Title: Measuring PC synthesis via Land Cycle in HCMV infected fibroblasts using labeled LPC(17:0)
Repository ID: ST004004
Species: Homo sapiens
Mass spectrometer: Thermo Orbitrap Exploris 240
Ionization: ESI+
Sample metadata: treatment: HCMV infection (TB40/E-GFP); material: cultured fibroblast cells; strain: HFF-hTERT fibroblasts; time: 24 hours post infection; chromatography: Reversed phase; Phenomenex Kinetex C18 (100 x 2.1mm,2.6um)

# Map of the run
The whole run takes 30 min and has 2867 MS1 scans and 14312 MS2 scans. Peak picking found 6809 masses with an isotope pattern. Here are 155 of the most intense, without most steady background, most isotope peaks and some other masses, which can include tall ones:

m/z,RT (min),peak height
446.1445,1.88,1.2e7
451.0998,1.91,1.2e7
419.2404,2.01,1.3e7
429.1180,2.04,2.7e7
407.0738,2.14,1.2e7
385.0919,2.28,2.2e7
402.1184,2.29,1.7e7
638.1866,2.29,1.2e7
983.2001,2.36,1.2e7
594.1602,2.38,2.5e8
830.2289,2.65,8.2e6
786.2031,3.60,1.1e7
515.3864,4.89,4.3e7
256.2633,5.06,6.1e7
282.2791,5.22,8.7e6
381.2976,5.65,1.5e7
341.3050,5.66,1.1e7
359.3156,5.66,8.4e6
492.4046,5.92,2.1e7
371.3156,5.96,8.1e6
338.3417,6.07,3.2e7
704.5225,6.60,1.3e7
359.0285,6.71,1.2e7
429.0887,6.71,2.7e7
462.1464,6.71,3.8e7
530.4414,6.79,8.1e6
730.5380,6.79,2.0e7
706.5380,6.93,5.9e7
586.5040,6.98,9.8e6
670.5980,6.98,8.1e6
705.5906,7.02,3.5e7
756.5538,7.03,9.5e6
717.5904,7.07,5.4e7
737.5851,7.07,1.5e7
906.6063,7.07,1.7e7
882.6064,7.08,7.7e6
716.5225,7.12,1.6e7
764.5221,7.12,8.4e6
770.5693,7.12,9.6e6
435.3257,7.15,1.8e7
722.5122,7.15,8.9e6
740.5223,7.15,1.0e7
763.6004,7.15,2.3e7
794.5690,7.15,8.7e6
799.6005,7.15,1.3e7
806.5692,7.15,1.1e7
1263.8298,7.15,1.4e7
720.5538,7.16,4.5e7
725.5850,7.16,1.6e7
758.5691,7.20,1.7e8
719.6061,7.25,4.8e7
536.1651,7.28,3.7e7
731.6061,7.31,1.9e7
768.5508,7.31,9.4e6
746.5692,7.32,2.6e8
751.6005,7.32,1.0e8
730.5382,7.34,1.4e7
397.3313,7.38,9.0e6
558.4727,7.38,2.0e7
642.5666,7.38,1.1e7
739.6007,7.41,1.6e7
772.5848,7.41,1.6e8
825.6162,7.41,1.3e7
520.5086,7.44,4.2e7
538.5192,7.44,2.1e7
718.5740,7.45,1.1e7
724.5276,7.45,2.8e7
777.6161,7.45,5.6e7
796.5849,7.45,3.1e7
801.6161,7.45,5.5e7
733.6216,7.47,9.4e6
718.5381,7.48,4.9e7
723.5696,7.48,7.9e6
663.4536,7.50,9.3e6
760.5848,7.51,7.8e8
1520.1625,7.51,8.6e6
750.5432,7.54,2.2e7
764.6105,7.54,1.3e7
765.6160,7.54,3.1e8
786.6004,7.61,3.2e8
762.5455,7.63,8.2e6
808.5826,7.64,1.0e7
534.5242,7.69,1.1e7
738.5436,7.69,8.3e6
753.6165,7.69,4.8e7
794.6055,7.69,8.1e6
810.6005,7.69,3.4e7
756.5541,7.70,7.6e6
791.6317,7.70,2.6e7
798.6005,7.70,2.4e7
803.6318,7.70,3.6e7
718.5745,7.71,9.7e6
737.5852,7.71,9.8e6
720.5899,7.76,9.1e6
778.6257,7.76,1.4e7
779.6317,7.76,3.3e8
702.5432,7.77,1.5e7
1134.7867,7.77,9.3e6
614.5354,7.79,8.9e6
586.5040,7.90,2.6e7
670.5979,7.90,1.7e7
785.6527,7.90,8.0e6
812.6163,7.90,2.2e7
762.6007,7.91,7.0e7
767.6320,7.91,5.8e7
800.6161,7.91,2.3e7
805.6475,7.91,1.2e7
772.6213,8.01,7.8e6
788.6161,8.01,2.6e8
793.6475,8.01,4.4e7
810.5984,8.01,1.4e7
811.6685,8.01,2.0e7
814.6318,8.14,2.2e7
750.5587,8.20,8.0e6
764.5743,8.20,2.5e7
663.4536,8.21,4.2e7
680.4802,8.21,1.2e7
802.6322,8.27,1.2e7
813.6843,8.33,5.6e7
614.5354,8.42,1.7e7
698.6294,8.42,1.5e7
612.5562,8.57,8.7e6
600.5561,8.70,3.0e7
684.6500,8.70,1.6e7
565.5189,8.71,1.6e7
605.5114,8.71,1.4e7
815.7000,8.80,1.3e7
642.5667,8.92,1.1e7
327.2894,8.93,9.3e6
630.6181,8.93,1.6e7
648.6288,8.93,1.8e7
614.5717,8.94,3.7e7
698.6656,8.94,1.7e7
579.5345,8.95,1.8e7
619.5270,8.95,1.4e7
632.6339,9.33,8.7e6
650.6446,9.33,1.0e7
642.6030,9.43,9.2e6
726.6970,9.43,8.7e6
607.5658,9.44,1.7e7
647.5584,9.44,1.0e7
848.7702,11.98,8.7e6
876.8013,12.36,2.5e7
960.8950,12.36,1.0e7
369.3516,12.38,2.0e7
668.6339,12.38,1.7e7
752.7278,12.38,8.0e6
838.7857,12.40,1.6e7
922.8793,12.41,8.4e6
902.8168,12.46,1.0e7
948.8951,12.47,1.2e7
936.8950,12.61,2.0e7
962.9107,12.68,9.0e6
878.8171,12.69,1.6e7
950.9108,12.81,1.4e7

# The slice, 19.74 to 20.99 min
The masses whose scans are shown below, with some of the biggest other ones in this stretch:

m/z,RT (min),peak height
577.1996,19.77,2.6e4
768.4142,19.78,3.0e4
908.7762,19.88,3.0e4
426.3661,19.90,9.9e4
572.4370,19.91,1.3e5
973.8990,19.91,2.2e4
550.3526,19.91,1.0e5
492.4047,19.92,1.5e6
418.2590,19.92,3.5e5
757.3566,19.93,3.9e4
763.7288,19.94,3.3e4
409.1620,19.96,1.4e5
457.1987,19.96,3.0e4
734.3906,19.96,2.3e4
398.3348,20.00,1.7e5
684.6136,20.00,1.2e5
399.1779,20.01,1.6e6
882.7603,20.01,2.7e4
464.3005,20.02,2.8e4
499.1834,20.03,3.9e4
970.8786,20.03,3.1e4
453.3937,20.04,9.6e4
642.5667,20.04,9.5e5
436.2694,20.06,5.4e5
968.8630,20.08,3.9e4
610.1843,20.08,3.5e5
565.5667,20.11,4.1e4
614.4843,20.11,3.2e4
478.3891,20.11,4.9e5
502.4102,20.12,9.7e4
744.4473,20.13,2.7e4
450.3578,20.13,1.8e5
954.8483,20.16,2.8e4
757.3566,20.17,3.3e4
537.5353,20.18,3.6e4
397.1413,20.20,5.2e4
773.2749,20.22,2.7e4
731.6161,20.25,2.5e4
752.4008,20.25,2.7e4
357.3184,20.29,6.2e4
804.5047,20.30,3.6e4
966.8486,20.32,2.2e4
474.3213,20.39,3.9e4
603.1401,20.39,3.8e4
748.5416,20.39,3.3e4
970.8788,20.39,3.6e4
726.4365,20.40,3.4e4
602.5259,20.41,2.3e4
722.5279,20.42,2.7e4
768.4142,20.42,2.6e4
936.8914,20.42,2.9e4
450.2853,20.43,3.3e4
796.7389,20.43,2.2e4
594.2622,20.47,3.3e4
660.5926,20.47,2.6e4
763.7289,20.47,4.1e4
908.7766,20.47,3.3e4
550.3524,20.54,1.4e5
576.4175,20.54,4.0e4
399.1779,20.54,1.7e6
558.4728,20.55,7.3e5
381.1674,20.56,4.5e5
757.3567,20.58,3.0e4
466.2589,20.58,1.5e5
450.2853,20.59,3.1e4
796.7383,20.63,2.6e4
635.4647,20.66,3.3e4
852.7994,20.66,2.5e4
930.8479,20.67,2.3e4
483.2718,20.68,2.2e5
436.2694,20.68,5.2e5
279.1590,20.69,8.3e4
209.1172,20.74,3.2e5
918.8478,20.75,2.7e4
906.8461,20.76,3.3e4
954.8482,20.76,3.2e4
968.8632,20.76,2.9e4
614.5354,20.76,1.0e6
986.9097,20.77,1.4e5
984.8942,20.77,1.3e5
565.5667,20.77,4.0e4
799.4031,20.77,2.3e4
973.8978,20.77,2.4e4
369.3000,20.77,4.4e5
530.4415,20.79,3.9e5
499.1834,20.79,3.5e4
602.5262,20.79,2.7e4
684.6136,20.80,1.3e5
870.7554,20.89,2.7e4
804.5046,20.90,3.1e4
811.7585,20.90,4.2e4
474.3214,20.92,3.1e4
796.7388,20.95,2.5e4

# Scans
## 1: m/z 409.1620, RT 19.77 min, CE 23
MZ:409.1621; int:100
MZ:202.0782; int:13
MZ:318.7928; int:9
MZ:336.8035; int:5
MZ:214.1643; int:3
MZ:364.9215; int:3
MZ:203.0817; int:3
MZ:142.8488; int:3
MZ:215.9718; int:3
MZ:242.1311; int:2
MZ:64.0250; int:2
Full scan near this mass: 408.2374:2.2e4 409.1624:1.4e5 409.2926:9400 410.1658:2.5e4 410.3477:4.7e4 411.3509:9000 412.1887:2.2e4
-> Best ion formula, uncertain: C22H26NaO6+. This ion alone may not settle the call.

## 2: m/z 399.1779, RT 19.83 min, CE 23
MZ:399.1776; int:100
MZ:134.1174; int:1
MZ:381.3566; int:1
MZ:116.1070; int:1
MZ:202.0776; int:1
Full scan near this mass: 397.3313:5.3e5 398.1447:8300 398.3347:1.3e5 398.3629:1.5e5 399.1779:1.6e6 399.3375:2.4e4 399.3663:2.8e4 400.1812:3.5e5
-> Best ion formula, uncertain: C21H28NaO6+. This ion alone may not settle the call.

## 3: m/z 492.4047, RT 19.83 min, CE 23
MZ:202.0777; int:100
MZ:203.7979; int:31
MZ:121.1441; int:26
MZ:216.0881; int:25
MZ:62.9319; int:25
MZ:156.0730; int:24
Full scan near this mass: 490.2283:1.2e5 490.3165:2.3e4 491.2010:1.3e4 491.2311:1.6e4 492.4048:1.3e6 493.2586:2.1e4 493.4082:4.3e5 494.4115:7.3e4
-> Best ion formula, uncertain: C30H54NO4+. This scan alone may not settle the call.

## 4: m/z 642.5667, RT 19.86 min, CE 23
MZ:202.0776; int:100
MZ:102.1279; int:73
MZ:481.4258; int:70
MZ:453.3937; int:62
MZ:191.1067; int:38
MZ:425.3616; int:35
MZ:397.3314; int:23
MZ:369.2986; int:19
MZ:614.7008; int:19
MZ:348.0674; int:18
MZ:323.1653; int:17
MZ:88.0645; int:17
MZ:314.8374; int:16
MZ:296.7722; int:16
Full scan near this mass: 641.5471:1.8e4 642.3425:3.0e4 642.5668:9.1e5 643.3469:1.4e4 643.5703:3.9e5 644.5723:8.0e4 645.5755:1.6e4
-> Ion formula C38H76NO6+; adduct and structure open. Class: Glycerolipids.
Peaks: 481.4258 C30H57O4+; 453.3937 C28H53O4+; 425.3616 C26H49O4+; 397.3314 C24H45O4+; 191.1067 C12H15O2+

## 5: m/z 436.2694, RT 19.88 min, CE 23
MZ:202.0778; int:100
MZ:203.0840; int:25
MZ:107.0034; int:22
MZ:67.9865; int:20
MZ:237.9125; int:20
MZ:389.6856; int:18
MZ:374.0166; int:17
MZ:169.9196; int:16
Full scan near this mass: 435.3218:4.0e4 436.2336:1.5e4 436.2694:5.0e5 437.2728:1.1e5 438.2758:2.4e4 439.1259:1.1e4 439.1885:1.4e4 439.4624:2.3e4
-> Best ion formula, uncertain: C24H38NO6+. This scan alone may not settle the call.

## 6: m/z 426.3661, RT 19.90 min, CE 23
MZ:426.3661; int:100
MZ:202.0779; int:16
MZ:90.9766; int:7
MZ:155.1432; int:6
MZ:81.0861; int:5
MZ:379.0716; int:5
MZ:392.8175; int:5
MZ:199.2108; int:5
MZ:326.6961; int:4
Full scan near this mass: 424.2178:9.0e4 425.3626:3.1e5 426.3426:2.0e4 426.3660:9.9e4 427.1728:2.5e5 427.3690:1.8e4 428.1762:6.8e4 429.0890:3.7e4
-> Ion formula C26H49O4+; adduct and structure open. What was isolated is the M+1 isotope of that ion.

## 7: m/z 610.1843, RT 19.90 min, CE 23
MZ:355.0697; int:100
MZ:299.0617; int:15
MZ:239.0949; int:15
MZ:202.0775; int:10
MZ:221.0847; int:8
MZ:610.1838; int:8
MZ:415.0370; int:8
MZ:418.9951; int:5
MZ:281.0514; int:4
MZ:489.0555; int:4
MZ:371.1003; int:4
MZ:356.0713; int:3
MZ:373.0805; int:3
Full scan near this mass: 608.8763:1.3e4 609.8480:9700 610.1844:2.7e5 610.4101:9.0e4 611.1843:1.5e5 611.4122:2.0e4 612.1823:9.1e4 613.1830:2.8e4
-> Likely siloxane background ion.

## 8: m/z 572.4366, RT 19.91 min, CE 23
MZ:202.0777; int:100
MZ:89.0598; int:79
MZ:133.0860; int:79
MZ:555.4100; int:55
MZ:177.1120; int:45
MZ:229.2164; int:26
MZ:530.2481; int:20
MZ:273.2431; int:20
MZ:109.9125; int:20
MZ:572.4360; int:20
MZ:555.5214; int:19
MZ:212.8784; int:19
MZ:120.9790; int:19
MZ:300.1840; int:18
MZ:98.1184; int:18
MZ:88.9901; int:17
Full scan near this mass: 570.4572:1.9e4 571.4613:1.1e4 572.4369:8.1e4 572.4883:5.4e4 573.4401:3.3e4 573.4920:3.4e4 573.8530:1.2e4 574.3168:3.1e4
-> Ion formula C28H62NO10+; adduct and structure open. Class: Organooxygen compounds.
Peaks: 572.4360 C28H62NO10+ precursor; 555.4100 C28H59O10+ loss of NH3; 273.2431 C16H33O3+; 229.2164 C14H29O2+; 177.1120 C8H17O4+; 133.0860 C6H13O3+; 89.0598 C4H9O2+

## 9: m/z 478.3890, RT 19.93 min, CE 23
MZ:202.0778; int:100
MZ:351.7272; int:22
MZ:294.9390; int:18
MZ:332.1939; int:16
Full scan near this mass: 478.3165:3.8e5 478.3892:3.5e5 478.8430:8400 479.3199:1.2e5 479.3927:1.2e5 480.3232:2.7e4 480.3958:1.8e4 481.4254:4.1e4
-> Best ion formula, uncertain: C29H52NO4+. The spectrum may be mixed.

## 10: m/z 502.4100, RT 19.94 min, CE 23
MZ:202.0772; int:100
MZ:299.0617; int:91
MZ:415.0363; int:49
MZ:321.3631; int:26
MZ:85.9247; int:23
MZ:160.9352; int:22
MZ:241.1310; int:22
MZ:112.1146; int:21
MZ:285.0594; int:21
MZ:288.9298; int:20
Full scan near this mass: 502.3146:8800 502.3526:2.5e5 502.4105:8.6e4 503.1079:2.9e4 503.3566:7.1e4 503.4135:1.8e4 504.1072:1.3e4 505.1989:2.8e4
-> Likely siloxane background ion. This scan alone may not settle the call. The spectrum may be mixed.

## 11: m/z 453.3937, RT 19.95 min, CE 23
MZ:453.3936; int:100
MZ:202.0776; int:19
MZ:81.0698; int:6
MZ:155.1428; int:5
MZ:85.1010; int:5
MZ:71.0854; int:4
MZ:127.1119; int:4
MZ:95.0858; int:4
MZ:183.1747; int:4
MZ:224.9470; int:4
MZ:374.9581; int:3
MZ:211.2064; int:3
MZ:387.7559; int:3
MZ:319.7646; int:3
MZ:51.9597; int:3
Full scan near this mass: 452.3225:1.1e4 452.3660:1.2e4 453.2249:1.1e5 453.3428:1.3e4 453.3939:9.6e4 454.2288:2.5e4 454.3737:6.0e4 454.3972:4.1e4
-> Best ion formula, uncertain: C28H53O4+. May be an in-source fragment. The spectrum may be mixed.
Peaks: 453.3936 C28H53O4+ precursor; 211.2064 C14H27O+; 183.1747 C12H23O+; 155.1428 C10H19O+; 127.1119 C8H15O+; 95.0858 C7H11+; 85.1010 C6H13+; 81.0698 C6H9+; 71.0854 C5H11+

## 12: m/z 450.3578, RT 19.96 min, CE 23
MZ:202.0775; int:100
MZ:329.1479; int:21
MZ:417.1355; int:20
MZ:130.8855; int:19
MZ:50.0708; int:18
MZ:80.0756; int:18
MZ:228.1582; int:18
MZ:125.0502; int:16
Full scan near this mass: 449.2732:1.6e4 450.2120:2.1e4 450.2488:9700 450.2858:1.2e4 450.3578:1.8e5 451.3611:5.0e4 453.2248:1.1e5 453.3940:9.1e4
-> Best ion formula, uncertain: C27H48NO4+.

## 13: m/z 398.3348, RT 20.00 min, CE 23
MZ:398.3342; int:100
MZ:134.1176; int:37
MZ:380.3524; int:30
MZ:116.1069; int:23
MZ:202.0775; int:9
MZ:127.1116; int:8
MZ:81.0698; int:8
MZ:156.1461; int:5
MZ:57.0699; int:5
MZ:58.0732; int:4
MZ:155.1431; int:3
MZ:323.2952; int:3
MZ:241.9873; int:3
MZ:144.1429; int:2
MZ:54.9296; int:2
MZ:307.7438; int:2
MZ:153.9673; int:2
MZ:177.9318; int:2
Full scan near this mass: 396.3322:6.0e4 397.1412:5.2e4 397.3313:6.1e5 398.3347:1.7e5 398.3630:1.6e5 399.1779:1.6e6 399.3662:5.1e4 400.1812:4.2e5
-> Ion formula C24H45O4+; adduct and structure open. What was isolated is the M+1 isotope of that ion.

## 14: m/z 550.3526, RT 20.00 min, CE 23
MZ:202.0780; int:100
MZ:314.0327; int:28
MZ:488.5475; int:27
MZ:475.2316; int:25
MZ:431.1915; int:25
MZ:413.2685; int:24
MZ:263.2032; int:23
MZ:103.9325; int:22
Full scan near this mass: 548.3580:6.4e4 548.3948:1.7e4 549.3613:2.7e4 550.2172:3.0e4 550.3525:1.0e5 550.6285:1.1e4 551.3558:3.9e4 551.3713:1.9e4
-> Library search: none. Candidate ion formulas, none certain: C34H48NO5+ 0.20.

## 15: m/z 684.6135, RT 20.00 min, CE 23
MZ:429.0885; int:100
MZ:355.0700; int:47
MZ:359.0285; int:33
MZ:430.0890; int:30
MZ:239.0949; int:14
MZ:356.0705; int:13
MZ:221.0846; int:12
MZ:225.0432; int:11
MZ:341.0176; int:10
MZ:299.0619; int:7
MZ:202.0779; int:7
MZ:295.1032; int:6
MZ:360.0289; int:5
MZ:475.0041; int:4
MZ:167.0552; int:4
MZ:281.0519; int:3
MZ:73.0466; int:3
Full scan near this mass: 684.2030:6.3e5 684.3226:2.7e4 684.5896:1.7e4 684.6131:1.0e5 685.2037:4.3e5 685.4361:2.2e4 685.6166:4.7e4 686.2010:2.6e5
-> Likely siloxane background ion. The spectrum may be mixed.

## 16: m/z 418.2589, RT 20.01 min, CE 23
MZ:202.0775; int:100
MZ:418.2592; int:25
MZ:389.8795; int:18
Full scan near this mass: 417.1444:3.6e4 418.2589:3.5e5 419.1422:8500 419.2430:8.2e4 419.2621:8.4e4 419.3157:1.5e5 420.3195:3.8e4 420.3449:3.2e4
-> Best ion formula, uncertain: C24H36NO5+. This ion alone may not settle the call.

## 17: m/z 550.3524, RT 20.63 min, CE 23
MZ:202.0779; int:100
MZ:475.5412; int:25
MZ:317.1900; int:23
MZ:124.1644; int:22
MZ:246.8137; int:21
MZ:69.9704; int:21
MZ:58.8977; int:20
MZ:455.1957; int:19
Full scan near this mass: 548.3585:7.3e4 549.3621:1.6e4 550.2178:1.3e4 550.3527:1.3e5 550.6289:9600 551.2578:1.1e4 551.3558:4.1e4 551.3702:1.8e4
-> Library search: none. Candidate ion formulas, none certain: C34H48NO5+ 0.15.

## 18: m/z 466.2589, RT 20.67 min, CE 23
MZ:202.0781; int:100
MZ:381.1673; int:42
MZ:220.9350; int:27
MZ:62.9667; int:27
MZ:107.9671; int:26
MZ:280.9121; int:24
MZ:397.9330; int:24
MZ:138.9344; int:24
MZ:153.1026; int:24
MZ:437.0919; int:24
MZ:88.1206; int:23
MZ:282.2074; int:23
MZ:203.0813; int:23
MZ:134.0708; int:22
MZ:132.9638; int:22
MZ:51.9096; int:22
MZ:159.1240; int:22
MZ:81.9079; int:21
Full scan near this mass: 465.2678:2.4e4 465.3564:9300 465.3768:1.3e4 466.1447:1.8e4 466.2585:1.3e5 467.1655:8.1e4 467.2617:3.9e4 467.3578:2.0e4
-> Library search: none. No formula scored well.

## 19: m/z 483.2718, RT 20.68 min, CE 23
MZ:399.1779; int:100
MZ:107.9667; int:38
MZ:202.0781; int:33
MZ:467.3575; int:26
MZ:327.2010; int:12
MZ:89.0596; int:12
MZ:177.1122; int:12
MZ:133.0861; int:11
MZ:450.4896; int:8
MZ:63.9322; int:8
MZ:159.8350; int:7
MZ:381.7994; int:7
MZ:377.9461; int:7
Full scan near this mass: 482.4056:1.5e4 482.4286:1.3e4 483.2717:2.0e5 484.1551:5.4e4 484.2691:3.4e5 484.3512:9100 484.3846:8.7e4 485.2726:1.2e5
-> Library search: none. No formula scored well.

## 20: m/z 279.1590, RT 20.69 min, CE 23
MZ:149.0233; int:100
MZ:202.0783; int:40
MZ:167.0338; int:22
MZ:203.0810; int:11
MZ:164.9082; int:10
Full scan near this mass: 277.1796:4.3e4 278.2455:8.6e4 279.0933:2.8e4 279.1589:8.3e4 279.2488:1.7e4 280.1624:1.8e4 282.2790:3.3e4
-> Likely formula C16H22O4 ([M+H]+, ion C16H23O4+). Class: Benzene and substituted derivatives.
Peaks: 167.0338 C8H7O4+; 149.0233 C8H5O3+

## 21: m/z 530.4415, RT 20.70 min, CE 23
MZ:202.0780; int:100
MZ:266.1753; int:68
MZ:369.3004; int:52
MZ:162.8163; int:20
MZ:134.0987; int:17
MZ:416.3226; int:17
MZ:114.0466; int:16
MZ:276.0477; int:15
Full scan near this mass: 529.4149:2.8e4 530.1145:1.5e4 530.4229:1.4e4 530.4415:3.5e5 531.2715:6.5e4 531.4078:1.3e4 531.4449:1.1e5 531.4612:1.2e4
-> Best ion formula, uncertain: C30H60NO6+.

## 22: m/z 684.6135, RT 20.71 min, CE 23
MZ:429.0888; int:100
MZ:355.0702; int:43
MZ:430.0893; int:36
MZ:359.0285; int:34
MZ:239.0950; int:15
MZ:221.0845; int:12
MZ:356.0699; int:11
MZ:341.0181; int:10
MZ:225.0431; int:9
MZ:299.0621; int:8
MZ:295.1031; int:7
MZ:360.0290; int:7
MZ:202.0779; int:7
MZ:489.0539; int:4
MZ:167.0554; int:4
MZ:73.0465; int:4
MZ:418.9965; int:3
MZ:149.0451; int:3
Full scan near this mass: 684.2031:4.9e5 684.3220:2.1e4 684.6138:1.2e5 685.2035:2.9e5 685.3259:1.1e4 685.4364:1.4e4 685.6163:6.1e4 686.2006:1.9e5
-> Likely siloxane background ion. The spectrum may be mixed.

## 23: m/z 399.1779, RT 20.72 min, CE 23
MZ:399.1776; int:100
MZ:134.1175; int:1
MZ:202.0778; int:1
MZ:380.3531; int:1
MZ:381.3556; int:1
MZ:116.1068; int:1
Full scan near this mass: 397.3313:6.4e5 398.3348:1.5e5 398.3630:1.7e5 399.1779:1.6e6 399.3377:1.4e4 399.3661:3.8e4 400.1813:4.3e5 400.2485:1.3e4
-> Best ion formula, uncertain: C21H28NaO6+. This ion alone may not settle the call.

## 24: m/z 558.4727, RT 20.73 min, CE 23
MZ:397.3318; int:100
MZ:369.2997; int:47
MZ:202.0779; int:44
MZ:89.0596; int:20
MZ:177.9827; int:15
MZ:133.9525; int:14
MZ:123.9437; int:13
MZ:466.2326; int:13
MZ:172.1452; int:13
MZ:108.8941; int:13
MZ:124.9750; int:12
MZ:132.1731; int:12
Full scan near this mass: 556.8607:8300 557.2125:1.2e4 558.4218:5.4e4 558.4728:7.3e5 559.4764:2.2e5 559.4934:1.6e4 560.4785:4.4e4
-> Likely formula C32H60O6 ([M+NH4]+, ion C32H64NO6+).
Structure candidates for C32H60O6 [M+NH4]+, most likely first: 2,2-bis(octanoyloxymethyl)butyl decanoate, CCCCCCCCCC(=O)OCC(CC)(COC(=O)CCCCCCC)COC(=O)CCCCCCC 0.08; something else 0.92
Peaks: 397.3318 C24H45O4+; 369.2997 C22H41O4+

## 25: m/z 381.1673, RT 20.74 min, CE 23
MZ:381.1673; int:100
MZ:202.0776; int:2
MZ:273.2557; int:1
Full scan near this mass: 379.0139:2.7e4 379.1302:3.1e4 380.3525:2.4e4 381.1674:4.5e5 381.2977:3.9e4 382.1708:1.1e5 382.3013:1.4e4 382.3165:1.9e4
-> Best ion formula, uncertain: C21H26NaO5+. This ion alone may not settle the call.

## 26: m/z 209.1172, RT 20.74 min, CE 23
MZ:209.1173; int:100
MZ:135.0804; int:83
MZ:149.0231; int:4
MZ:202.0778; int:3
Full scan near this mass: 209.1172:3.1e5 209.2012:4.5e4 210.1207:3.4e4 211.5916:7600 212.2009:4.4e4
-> Likely formula C12H16O3 ([M+H]+, ion C12H17O3+).
Peaks: 209.1173 C12H17O3+ precursor; 135.0804 C9H11O+ loss of C3H6O2

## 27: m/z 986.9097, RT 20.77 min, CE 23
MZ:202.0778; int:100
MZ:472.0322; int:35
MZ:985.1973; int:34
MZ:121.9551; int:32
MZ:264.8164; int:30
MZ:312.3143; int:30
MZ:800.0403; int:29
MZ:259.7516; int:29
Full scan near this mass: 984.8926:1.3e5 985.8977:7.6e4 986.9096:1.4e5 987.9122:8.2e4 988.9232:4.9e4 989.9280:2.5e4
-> Best ion formula, uncertain: C63H120NO6+. This scan alone may not settle the call. Some main peaks are unassigned, so the spectrum may be mixed.

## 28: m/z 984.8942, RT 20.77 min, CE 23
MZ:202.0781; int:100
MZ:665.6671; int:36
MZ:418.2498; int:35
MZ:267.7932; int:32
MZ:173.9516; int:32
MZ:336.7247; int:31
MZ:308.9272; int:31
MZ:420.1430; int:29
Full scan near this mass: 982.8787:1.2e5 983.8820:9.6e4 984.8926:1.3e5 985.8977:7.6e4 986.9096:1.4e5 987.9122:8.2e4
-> Best ion formula, uncertain: C63H118NO6+.

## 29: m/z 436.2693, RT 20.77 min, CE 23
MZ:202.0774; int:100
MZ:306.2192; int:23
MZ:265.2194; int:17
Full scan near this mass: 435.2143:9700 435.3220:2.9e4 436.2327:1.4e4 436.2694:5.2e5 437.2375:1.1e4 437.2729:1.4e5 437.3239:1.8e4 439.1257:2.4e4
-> Best ion formula, uncertain: C24H38NO6+.
Peaks: 306.2192 C19H30O3+•

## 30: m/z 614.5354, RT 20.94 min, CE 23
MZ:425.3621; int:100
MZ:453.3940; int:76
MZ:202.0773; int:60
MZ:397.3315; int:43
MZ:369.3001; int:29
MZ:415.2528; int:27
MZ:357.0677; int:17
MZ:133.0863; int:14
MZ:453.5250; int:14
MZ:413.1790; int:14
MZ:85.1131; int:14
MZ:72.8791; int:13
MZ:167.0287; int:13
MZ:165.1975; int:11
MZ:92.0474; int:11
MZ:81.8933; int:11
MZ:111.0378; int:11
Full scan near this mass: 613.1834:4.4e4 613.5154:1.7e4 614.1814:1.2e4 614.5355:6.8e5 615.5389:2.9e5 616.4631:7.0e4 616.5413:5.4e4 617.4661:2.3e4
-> Likely formula C36H68O6 ([M+NH4]+, ion C36H72NO6+). Class: Glycerolipids.
Peaks: 453.3940 C28H53O4+; 425.3621 C26H49O4+; 397.3315 C24H45O4+; 369.3001 C22H41O4+

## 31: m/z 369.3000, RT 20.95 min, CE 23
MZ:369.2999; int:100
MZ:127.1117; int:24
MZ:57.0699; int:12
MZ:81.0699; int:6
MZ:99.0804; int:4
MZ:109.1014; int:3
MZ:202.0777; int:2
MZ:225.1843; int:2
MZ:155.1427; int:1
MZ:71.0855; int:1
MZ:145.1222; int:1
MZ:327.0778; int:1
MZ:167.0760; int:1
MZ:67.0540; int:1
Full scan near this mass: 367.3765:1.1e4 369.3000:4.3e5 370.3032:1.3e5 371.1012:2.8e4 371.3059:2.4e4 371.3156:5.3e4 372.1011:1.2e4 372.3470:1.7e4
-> Ion formula C22H41O4+; adduct and structure open. Class: Fatty Acyls. May be an in-source fragment.
Peaks: 369.2999 C22H41O4+ precursor; 225.1843 C14H25O2+; 155.1427 C10H19O+; 145.1222 C8H17O2+; 127.1117 C8H15O+; 109.1014 C8H13+; 99.0804 C6H11O+; 81.0699 C6H9+; 71.0855 C5H11+; 57.0699 C4H9+

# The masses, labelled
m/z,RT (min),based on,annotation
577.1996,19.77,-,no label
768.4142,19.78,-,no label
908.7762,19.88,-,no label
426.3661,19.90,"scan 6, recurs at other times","perhaps an isotope peak of C26H49O4+ (perhaps background, or a peak's tail)"
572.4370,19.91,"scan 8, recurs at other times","C28H62NO10+ (perhaps background, or a peak's tail)"
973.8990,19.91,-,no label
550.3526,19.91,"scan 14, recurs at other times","no label (perhaps background, or a peak's tail)"
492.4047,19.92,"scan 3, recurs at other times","tentatively C30H54NO4+ (perhaps background, or a peak's tail)"
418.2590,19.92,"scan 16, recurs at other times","tentatively C24H36NO5+ (perhaps background, or a peak's tail)"
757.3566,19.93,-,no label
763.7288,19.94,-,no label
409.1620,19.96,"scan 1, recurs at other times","tentatively C22H26NaO6+ (perhaps background, or a peak's tail)"
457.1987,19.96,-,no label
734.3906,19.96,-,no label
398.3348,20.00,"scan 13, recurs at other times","perhaps an isotope peak of C24H45O4+ (perhaps background, or a peak's tail)"
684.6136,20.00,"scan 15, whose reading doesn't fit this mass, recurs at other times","no label (perhaps background, or a peak's tail)"
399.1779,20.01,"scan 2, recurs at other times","tentatively C21H28NaO6+ (perhaps background, or a peak's tail)"
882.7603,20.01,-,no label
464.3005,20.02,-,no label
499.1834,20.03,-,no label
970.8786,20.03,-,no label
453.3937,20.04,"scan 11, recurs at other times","tentatively C28H53O4+ (the spectrum may be mixed) (perhaps background, or a peak's tail)"
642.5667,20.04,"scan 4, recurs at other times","C38H76NO6+ (perhaps background, or a peak's tail)"
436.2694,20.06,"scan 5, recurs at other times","tentatively C24H38NO6+ (perhaps background, or a peak's tail)"
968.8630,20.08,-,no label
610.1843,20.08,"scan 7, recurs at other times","probably a siloxane background ion (perhaps background, or a peak's tail)"
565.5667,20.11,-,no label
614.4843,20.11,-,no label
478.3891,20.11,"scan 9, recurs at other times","tentatively C29H52NO4+ (the spectrum may be mixed) (perhaps background, or a peak's tail)"
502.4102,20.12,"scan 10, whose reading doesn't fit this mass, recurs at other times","no label (perhaps background, or a peak's tail)"
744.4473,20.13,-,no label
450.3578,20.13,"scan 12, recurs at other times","tentatively C27H48NO4+ (perhaps background, or a peak's tail)"
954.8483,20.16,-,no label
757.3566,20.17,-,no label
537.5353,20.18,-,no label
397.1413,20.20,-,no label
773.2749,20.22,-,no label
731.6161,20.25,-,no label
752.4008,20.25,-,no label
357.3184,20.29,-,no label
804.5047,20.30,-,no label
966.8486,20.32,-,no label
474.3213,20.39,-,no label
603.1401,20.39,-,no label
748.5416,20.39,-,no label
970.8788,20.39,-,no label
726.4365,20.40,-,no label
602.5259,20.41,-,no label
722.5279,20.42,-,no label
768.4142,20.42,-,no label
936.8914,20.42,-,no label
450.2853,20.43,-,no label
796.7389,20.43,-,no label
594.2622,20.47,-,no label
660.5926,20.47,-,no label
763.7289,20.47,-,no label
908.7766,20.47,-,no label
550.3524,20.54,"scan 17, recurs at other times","no label (perhaps background, or a peak's tail)"
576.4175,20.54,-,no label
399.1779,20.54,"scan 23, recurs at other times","tentatively C21H28NaO6+ (perhaps background, or a peak's tail)"
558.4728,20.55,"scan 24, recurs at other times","probably C32H60O6 [M+NH4]+ (perhaps background, or a peak's tail)"
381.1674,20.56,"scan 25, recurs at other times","tentatively C21H26NaO5+ (perhaps background, or a peak's tail)"
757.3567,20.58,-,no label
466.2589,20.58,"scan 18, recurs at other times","no label (perhaps background, or a peak's tail)"
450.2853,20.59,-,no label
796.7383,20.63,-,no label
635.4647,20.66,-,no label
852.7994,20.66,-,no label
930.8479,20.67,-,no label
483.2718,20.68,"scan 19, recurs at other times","no label (perhaps background, or a peak's tail)"
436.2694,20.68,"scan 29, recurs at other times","tentatively C24H38NO6+ (perhaps background, or a peak's tail)"
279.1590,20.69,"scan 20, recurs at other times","probably C16H22O4 [M+H]+ (perhaps background, or a peak's tail)"
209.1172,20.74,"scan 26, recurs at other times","probably C12H16O3 [M+H]+ (perhaps background, or a peak's tail)"
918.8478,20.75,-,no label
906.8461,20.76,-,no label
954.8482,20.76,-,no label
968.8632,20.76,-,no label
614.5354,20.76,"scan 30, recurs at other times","probably C36H68O6 [M+NH4]+ (perhaps background, or a peak's tail)"
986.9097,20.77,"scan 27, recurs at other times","tentatively C63H120NO6+ (the spectrum may be mixed) (perhaps background, or a peak's tail)"
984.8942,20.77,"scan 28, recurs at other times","tentatively C63H118NO6+ (perhaps background, or a peak's tail)"
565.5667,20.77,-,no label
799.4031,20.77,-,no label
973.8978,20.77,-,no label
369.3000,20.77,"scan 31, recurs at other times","C22H41O4+ (perhaps background, or a peak's tail)"
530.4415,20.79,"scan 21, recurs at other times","tentatively C30H60NO6+ (perhaps background, or a peak's tail)"
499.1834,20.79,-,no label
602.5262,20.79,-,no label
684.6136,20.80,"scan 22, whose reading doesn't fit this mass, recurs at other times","no label (perhaps background, or a peak's tail)"
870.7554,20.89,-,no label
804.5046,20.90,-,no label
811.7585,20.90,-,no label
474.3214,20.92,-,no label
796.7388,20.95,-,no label